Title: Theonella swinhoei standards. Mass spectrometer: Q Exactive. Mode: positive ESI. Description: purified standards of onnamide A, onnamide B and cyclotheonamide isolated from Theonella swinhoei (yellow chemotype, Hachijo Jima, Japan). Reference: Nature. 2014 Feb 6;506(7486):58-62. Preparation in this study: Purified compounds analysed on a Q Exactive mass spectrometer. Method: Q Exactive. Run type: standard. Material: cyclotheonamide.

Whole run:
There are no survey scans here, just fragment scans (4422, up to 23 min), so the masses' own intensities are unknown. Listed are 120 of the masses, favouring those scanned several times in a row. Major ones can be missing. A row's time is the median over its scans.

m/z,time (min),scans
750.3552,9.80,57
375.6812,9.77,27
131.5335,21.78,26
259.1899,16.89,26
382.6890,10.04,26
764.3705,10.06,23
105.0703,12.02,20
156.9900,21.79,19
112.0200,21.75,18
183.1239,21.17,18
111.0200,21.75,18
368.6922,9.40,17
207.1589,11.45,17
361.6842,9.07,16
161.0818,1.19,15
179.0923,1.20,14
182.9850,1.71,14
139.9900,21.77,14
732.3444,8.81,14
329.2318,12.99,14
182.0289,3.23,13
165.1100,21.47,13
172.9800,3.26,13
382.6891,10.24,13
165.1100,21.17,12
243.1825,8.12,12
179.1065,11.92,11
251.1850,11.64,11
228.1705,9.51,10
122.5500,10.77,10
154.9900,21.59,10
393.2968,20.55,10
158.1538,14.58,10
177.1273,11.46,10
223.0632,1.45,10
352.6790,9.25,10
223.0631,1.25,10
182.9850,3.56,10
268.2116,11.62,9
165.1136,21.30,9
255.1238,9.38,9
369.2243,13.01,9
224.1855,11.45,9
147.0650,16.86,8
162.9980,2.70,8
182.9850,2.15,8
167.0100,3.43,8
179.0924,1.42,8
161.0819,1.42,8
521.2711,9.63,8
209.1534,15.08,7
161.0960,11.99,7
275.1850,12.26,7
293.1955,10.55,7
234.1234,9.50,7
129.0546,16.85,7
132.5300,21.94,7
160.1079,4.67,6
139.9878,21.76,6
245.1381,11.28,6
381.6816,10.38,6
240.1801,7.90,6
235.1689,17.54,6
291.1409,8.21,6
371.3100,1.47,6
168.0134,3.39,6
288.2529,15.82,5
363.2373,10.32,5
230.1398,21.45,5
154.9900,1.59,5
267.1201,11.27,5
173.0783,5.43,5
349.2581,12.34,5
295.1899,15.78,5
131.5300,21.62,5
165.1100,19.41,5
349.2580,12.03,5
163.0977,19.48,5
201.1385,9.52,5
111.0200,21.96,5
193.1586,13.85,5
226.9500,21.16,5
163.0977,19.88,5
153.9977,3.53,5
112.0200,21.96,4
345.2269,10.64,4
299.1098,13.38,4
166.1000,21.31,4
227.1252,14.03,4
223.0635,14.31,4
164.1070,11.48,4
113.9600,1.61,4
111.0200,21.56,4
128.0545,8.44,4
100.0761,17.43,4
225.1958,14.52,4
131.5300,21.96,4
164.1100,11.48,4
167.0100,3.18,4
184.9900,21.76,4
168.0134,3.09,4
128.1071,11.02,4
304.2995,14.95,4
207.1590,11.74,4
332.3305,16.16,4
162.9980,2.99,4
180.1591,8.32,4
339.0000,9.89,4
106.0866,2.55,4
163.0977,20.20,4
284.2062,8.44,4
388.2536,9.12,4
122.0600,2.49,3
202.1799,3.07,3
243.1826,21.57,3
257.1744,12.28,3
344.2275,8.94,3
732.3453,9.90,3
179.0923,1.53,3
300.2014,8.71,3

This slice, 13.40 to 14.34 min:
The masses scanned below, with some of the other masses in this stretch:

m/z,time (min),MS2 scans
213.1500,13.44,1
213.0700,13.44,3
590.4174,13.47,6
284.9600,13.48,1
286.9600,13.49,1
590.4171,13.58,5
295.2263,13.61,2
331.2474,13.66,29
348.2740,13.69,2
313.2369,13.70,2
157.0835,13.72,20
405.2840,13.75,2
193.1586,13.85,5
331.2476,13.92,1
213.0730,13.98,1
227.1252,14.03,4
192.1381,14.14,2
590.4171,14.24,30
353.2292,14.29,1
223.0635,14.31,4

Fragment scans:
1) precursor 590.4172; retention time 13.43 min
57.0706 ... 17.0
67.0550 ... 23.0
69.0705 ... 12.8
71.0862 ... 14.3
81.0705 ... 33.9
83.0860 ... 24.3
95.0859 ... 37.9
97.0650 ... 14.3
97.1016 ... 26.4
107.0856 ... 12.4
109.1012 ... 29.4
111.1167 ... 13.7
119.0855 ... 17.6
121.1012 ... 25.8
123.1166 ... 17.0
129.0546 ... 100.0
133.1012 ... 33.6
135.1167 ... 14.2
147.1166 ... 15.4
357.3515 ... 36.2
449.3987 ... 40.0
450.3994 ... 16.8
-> Tentative composition C31H61NO7P+. Confidence 0.90. Class: Glycerophospholipids.
Annotated peaks:
  57.0706: C4H9+
  67.0550: C5H7+
  69.0705: C5H9+
  71.0862: C5H11+
  81.0705: C6H9+
  83.0860: C6H11+
  95.0859: C7H11+
  97.0650: C6H9O+
  97.1016: C7H13+
  107.0856: C8H11+
  109.1012: C8H13+
  111.1167: C8H15+
  119.0855: C9H11+
  121.1012: C9H13+
  123.1166: C9H15+
  129.0546: C6H9O3+
  133.1012: C10H13+
  135.1167: C10H15+
  147.1166: C11H15+
  357.3515: C26H45+
  449.3987: C29H53O3+

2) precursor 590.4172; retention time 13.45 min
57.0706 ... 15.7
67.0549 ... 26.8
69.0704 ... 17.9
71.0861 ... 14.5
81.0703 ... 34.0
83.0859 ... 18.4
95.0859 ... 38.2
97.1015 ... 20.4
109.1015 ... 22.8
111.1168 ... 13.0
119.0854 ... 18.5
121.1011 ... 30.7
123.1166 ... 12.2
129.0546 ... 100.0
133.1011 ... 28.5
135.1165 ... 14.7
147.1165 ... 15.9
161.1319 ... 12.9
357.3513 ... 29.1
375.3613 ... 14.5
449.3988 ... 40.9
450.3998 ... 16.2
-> Tentative composition C31H61NO7P+. Confidence 0.90. Class: Glycerophospholipids.
Annotated peaks:
  57.0706: C4H9+
  67.0549: C5H7+
  69.0704: C5H9+
  71.0861: C5H11+
  81.0703: C6H9+
  83.0859: C6H11+
  95.0859: C7H11+
  97.1015: C7H13+
  109.1015: C8H13+
  111.1168: C8H15+
  119.0854: C9H11+
  121.1011: C9H13+
  123.1166: C9H15+
  129.0546: C6H9O3+
  133.1011: C10H13+
  135.1165: C10H15+
  147.1165: C11H15+
  161.1319: C12H17+
  357.3513: C26H45+
  375.3613: C26H47O+
  449.3988: C29H53O3+

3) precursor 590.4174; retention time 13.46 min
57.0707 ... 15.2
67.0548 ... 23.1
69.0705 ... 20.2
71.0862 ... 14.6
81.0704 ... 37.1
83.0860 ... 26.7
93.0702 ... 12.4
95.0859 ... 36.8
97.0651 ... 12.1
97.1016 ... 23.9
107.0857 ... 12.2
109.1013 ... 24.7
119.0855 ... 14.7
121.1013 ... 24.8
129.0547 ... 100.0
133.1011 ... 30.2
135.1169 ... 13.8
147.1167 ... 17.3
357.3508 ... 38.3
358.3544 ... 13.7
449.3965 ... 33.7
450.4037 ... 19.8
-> Tentative composition C31H61NO7P+. Confidence 0.90.
Annotated peaks:
  57.0707: C4H9+
  67.0548: C5H7+
  69.0705: C5H9+
  71.0862: C5H11+
  81.0704: C6H9+
  83.0860: C6H11+
  93.0702: C7H9+
  95.0859: C7H11+
  97.0651: C6H9O+
  97.1016: C7H13+
  107.0857: C8H11+
  109.1013: C8H13+
  119.0855: C9H11+
  121.1013: C9H13+
  129.0547: C6H9O3+
  133.1011: C10H13+
  135.1169: C10H15+
  147.1167: C11H15+
  357.3508: C26H45+

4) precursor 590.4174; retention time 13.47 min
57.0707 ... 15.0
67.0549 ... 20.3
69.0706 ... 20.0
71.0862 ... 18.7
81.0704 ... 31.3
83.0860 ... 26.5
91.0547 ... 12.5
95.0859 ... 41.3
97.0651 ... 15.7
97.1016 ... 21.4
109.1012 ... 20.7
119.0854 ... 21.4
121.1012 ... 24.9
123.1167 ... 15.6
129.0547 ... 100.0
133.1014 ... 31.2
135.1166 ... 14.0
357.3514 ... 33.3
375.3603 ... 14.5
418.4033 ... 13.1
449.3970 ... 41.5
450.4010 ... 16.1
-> Ion C31H61NO7P+, likely [M+H]+ of C31H60NO7P; structure open. Confidence 0.90. Class: Glycerophospholipids.
Annotated peaks:
  57.0707: C4H9+
  67.0549: C5H7+
  69.0706: C5H9+
  71.0862: C5H11+
  81.0704: C6H9+
  83.0860: C6H11+
  91.0547: C7H7+
  95.0859: C7H11+
  97.0651: C6H9O+
  97.1016: C7H13+
  109.1012: C8H13+
  119.0854: C9H11+
  121.1012: C9H13+
  123.1167: C9H15+
  129.0547: C6H9O3+
  133.1014: C10H13+
  135.1166: C10H15+
  357.3514: C26H45+
  418.4033: C28H52NO+

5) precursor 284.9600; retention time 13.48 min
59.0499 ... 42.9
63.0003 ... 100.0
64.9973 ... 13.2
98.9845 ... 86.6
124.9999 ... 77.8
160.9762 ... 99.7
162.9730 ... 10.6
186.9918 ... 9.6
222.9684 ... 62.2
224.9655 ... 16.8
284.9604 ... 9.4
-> [M+H]+ of Tris(2-chloroethyl) phosphate (C6H12Cl3O4P); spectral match. O=P(OCCCl)(OCCCl)OCCCl.
Annotated peaks:
  222.9684: C4H10Cl2O4P+ from *OP(=O)(OCCCl)OCCCl
  284.9604: C6H13Cl3O4P+ (precursor)

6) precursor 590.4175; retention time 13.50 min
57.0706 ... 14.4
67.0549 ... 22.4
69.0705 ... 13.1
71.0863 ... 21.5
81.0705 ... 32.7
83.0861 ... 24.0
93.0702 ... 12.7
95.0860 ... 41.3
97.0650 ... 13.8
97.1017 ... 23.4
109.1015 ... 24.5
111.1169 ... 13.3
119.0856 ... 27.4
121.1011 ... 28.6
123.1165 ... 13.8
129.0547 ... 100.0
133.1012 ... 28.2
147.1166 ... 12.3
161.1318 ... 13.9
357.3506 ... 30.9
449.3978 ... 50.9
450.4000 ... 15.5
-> Tentative composition C31H61NO7P+. Confidence 0.90. Class: Glycerophospholipids.
Annotated peaks:
  57.0706: C4H9+
  67.0549: C5H7+
  69.0705: C5H9+
  71.0863: C5H11+
  81.0705: C6H9+
  83.0861: C6H11+
  93.0702: C7H9+
  95.0860: C7H11+
  97.0650: C6H9O+
  97.1017: C7H13+
  109.1015: C8H13+
  111.1169: C8H15+
  119.0856: C9H11+
  121.1011: C9H13+
  123.1165: C9H15+
  129.0547: C6H9O3+
  133.1012: C10H13+
  147.1166: C11H15+
  449.3978: C29H53O3+

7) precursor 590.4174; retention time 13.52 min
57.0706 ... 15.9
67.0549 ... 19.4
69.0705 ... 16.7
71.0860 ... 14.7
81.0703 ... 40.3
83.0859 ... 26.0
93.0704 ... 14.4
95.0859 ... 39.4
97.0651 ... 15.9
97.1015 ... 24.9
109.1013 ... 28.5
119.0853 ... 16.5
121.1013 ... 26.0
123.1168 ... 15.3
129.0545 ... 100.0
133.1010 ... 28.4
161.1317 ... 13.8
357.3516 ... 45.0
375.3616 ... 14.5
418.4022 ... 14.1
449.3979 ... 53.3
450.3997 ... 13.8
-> Tentative composition C31H61NO7P+. Confidence 0.90. Class: Glycerophospholipids.
Annotated peaks:
  57.0706: C4H9+
  67.0549: C5H7+
  69.0705: C5H9+
  71.0860: C5H11+
  81.0703: C6H9+
  83.0859: C6H11+
  93.0704: C7H9+
  95.0859: C7H11+
  97.0651: C6H9O+
  97.1015: C7H13+
  109.1013: C8H13+
  119.0853: C9H11+
  121.1013: C9H13+
  123.1168: C9H15+
  129.0545: C6H9O3+
  133.1010: C10H13+
  357.3516: C26H45+
  375.3616: C26H47O+
  449.3979: C29H53O3+

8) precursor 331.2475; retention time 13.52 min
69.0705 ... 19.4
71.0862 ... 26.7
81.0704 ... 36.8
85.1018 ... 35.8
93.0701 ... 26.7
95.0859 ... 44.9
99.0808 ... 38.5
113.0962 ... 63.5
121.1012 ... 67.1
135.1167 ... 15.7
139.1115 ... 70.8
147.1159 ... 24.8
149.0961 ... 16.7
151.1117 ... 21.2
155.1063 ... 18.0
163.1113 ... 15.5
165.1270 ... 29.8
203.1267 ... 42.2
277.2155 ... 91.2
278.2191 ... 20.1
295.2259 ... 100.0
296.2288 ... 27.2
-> Ion C18H35O5+, likely [M+H]+ of C18H34O5; structure open. Confidence 0.97.
Annotated peaks:
  69.0705: C5H9+
  71.0862: C5H11+
  81.0704: C6H9+
  85.1018: C6H13+
  93.0701: C7H9+
  95.0859: C7H11+
  99.0808: C6H11O+
  113.0962: C7H13O+
  121.1012: C9H13+
  135.1167: C10H15+
  139.1115: C9H15O+
  149.0961: C10H13O+
  151.1117: C10H15O+
  155.1063: C9H15O2+
  163.1113: C11H15O+
  165.1270: C11H17O+
  277.2155: C18H29O2+ loss of 3 H2O

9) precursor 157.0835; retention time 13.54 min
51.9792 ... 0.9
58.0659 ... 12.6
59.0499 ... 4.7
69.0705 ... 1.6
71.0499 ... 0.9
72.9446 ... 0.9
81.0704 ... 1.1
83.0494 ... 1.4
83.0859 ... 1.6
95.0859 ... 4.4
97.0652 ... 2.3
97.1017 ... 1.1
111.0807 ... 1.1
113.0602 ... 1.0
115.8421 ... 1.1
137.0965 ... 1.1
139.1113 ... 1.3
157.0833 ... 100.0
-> Tentative composition C6H14NaO3+. This spectrum alone may not be enough to confirm it.

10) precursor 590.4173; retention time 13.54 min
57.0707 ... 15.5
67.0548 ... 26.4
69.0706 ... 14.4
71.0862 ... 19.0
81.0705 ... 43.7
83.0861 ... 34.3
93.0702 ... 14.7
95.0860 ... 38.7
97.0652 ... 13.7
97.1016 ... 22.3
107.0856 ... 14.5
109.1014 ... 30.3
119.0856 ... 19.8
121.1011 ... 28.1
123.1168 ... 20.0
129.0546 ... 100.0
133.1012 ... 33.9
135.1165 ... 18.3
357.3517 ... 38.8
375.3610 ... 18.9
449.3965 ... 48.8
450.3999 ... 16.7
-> Ion C31H61NO7P+, likely [M+H]+ of C31H60NO7P; structure open. Confidence 0.90. Class: Glycerophospholipids.
Annotated peaks:
  57.0707: C4H9+
  67.0548: C5H7+
  69.0706: C5H9+
  71.0862: C5H11+
  81.0705: C6H9+
  83.0861: C6H11+
  93.0702: C7H9+
  95.0860: C7H11+
  97.0652: C6H9O+
  97.1016: C7H13+
  107.0856: C8H11+
  109.1014: C8H13+
  119.0856: C9H11+
  121.1011: C9H13+
  123.1168: C9H15+
  129.0546: C6H9O3+
  133.1012: C10H13+
  135.1165: C10H15+
  357.3517: C26H45+

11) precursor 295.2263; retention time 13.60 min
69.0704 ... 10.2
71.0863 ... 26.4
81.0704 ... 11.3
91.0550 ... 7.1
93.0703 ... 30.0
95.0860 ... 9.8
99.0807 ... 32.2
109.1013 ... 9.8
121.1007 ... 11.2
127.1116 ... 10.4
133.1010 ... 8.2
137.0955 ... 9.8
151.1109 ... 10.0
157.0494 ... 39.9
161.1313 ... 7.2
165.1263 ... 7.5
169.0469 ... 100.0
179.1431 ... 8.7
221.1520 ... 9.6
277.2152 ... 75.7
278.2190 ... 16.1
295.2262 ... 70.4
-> Appears at about the same time as scan 8, and together they fit one molecule, C18H34O5, as [M+H]+ there and [M+H-2H2O]+ here. So this ion is probably C18H31O3+.

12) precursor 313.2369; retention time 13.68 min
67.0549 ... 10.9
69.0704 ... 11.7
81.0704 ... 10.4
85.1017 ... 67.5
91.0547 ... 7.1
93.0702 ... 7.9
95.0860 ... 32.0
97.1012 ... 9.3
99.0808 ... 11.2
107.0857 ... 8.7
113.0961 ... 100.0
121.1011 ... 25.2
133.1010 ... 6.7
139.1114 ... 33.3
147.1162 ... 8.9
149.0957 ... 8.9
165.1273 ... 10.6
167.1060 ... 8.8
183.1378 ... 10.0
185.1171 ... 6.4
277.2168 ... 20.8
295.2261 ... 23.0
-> Appears at about the same time as scan 8, and together they fit one molecule, C18H34O5, as [M+H]+ there and [M+H-H2O]+ here. The ion is then C18H33O4+.
Annotated peaks:
  67.0549: C5H7+
  69.0704: C5H9+
  81.0704: C6H9+
  85.1017: C6H13+
  91.0547: C7H7+
  93.0702: C7H9+
  95.0860: C7H11+
  97.1012: C7H13+
  99.0808: C6H11O+
  107.0857: C8H11+
  113.0961: C7H13O+
  121.1011: C9H13+
  133.1010: C10H13+
  139.1114: C9H15O+
  147.1162: C11H15+
  149.0957: C10H13O+
  165.1273: C11H17O+
  183.1378: C11H19O2+
  185.1171: C10H17O3+
  277.2168: C18H29O2+ loss of 2 H2O
  295.2261: C18H31O3+ loss of H2O

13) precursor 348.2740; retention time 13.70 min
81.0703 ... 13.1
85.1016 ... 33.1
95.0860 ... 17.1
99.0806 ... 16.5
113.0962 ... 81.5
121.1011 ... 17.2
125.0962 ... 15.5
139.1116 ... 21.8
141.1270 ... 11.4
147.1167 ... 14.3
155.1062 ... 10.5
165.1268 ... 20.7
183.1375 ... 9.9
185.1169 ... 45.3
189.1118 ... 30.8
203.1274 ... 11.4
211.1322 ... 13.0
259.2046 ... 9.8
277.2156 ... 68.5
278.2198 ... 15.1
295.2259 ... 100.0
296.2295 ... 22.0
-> Comes out with scan 8, and the two masses fit one molecule, C18H34O5, as [M+H]+ there and [M+NH4]+ here. So this ion is probably C18H38NO5+.
Annotated peaks:
  81.0703: C6H9+
  85.1016: C6H13+
  95.0860: C7H11+
  99.0806: C6H11O+
  113.0962: C7H13O+
  121.1011: C9H13+
  125.0962: C8H13O+
  139.1116: C9H15O+
  141.1270: C9H17O+
  147.1167: C11H15+
  155.1062: C9H15O2+
  165.1268: C11H17O+
  183.1375: C11H19O2+
  185.1169: C10H17O3+
  189.1118: C9H17O4+
  203.1274: C10H19O4+
  277.2156: C18H29O2+

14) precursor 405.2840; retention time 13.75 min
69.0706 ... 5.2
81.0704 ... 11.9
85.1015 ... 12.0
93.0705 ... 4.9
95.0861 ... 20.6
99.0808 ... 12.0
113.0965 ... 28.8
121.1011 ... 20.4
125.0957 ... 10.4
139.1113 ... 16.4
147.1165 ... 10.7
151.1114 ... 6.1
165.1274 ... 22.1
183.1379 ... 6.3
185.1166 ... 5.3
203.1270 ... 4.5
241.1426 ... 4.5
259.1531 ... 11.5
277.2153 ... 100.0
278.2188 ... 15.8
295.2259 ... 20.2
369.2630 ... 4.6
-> Ion C21H41O7+, likely [M+H]+ of C21H40O7; structure open. Confidence 0.96. Class: Fatty Acyls.
Annotated peaks:
  69.0706: C5H9+
  81.0704: C6H9+
  85.1015: C6H13+
  93.0705: C7H9+
  95.0861: C7H11+
  99.0808: C6H11O+
  113.0965: C7H13O+
  121.1011: C9H13+
  125.0957: C8H13O+
  139.1113: C9H15O+
  147.1165: C11H15+
  151.1114: C10H15O+
  165.1274: C11H17O+
  183.1379: C11H19O2+
  369.2630: C21H37O5+ loss of 2 H2O

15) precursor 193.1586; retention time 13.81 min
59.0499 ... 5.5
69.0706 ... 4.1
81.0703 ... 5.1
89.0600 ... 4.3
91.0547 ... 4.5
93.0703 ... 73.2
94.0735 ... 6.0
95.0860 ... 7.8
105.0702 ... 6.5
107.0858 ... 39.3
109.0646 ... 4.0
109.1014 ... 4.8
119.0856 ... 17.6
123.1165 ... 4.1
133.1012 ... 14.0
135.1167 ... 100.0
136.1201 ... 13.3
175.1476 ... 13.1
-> Ion C13H21O+, likely [M+H]+ of C13H20O; structure open. Confidence 0.77.
Annotated peaks:
  59.0499: C3H7O+
  69.0706: C5H9+
  81.0703: C6H9+
  91.0547: C7H7+
  93.0703: C7H9+
  95.0860: C7H11+ loss of C6H10O
  105.0702: C8H9+ loss of C5H12O
  107.0858: C8H11+ loss of C5H10O
  109.0646: C7H9O+ loss of C6H12
  109.1014: C8H13+ loss of C5H8O
  119.0856: C9H11+ loss of C4H10O
  123.1165: C9H15+ loss of C4H6O
  133.1012: C10H13+ loss of C3H8O
  135.1167: C10H15+ loss of C3H6O
  175.1476: C13H19+ loss of H2O
Candidates for C13H20O [M+H]+, with the chance of each:
  Ionone, CC(=O)C=CC1C(C)=CCCC1(C)C, p=9%
  1-(3-methyl-6-prop-1-en-2-ylcyclohex-2-en-1-yl)propan-2-one, C=C(C)C1CCC(C)=CC1CC(C)=O, p=5%
  pseudoionone, CC(=O)C=CC=C(C)CCC=C(C)C, p=4%
  other, p=82%

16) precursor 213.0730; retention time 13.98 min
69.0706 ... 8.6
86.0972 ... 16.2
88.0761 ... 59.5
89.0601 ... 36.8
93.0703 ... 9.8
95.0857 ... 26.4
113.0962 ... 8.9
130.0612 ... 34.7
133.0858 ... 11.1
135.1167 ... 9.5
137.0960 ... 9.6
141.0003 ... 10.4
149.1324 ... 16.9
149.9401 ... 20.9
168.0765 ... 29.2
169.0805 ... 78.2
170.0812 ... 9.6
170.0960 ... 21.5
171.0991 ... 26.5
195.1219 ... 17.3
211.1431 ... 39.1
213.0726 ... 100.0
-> Small ions: 168.0765 C7H10N3O2+, 89.0601 C4H9O2+, 69.0706 C5H9+. Possible markers: 89.0601 (polyethylene glycol unit). Formula: undetermined. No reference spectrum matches.

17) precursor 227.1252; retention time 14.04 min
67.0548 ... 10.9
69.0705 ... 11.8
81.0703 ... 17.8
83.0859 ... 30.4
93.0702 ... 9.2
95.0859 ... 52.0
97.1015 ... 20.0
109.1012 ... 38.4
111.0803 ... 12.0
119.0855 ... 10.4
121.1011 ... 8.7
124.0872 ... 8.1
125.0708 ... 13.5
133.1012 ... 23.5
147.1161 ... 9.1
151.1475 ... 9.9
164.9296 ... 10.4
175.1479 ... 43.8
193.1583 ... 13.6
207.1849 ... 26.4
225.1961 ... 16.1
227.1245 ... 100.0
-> Tentative composition C10H20NaO4+. Confidence 0.59.
Annotated peaks:
  67.0548: C5H7+
  69.0705: C5H9+
  81.0703: C6H9+
  83.0859: C6H11+
  93.0702: C7H9+
  95.0859: C7H11+
  97.1015: C7H13+
  109.1012: C8H13+
  111.0803: C7H11O+
  119.0855: C9H11+
  121.1011: C9H13+
  133.1012: C10H13+
  227.1245: C10H20NaO4+ (precursor)

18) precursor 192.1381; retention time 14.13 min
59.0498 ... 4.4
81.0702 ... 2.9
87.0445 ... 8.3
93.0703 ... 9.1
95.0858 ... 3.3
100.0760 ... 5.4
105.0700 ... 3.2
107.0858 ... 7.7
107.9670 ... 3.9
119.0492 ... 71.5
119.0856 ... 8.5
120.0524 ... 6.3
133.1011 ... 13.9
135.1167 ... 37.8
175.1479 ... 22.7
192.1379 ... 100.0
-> The ion is C12H18NO+. Confidence 1.00.
Annotated peaks:
  59.0498: C3H7O+
  81.0702: C6H9+
  93.0703: C7H9+ loss of C5H9NO
  95.0858: C7H11+ loss of C5H7NO
  100.0760: C5H10NO+ loss of C7H8
  105.0700: C8H9+ loss of C4H9NO
  107.0858: C8H11+ loss of C4H7NO
  119.0492: C8H7O+ loss of C4H11N
  119.0856: C9H11+ loss of C3H7NO
  133.1011: C10H13+ loss of C2H5NO
  135.1167: C10H15+ loss of C2H3NO
  192.1379: C12H18NO+ (precursor)

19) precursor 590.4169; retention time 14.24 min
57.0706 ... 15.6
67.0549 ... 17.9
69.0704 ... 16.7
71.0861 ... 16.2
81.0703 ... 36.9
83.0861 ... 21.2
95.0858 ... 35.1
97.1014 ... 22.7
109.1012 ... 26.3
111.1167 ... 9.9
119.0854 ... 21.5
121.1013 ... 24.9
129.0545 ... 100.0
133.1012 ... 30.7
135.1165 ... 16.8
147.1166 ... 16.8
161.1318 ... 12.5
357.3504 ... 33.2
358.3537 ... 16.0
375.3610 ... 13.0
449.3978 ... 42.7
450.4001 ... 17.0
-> Tentative composition C31H61NO7P+. Confidence 0.90. Class: Glycerophospholipids.
Annotated peaks:
  57.0706: C4H9+
  67.0549: C5H7+
  69.0704: C5H9+
  71.0861: C5H11+
  81.0703: C6H9+
  83.0861: C6H11+
  95.0858: C7H11+
  97.1014: C7H13+
  109.1012: C8H13+
  111.1167: C8H15+
  119.0854: C9H11+
  121.1013: C9H13+
  129.0545: C6H9O3+
  133.1012: C10H13+
  135.1165: C10H15+
  147.1166: C11H15+
  449.3978: C29H53O3+

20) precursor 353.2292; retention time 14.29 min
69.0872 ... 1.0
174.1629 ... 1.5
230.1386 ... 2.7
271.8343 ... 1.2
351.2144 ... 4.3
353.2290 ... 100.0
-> The ion is C18H34NaO5+. Another ion of the same compound would help confirm this.

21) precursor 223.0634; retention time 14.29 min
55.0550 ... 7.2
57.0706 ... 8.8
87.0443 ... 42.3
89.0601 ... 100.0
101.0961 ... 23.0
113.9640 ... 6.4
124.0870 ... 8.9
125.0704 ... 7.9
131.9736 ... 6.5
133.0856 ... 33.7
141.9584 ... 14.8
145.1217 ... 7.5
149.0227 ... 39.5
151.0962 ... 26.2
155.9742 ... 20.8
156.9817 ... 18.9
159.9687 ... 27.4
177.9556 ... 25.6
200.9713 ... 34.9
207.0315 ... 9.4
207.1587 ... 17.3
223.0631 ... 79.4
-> Small ions: 124.0870 C6H10N3+, 89.0601 C4H9O2+, 87.0443 C4H7O2+, 57.0706 C4H9+, 55.0550 C4H7+. Possible markers: 89.0601 (polyethylene glycol unit). Formula: undetermined. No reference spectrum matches.

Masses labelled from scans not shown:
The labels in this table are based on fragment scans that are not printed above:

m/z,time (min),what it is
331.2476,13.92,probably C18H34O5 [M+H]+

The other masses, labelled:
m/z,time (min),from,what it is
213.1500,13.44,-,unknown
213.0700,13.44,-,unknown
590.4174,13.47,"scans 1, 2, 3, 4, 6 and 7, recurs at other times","probably C31H60NO7P [M+H]+ (perhaps background, or a peak's tail)"
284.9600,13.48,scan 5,"putatively Tris(2-chloroethyl) phosphate, C6H12Cl3O4P [M+H]+, usually a lab contaminant"
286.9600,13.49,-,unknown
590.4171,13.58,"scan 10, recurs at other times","probably C31H60NO7P [M+H]+ (perhaps background, or a peak's tail)"
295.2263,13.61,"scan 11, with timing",probably [M+H-2H2O]+ of the molecule that gives 331.2474 (C18H34O5)
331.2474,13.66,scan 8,probably C18H34O5 [M+H]+
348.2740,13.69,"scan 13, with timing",probably [M+NH4]+ of the molecule that gives 331.2474 (C18H34O5)
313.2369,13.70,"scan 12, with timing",probably [M+H-H2O]+ of the molecule that gives 331.2474 (C18H34O5)
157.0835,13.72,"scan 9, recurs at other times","tentatively C6H14NaO3+ (perhaps background, or a peak's tail)"
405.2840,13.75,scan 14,probably C21H40O7 [M+H]+
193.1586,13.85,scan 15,probably C13H20O [M+H]+
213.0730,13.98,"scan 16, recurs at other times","unknown (perhaps background, or a peak's tail)"
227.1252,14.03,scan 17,tentatively C10H20NaO4+
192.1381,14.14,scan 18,C12H18NO+
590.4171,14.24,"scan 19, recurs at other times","tentatively C31H61NO7P+ (perhaps background, or a peak's tail)"
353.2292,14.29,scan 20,probably C18H34NaO5+
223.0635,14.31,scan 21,unknown

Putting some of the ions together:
- At 13.66 min, 4 masses probably come from one molecule, C18H34O5: 331.2474 [M+H]+, 348.2740 [M+NH4]+, 313.2369 [M+H-H2O]+ and 295.2263 [M+H-2H2O]+.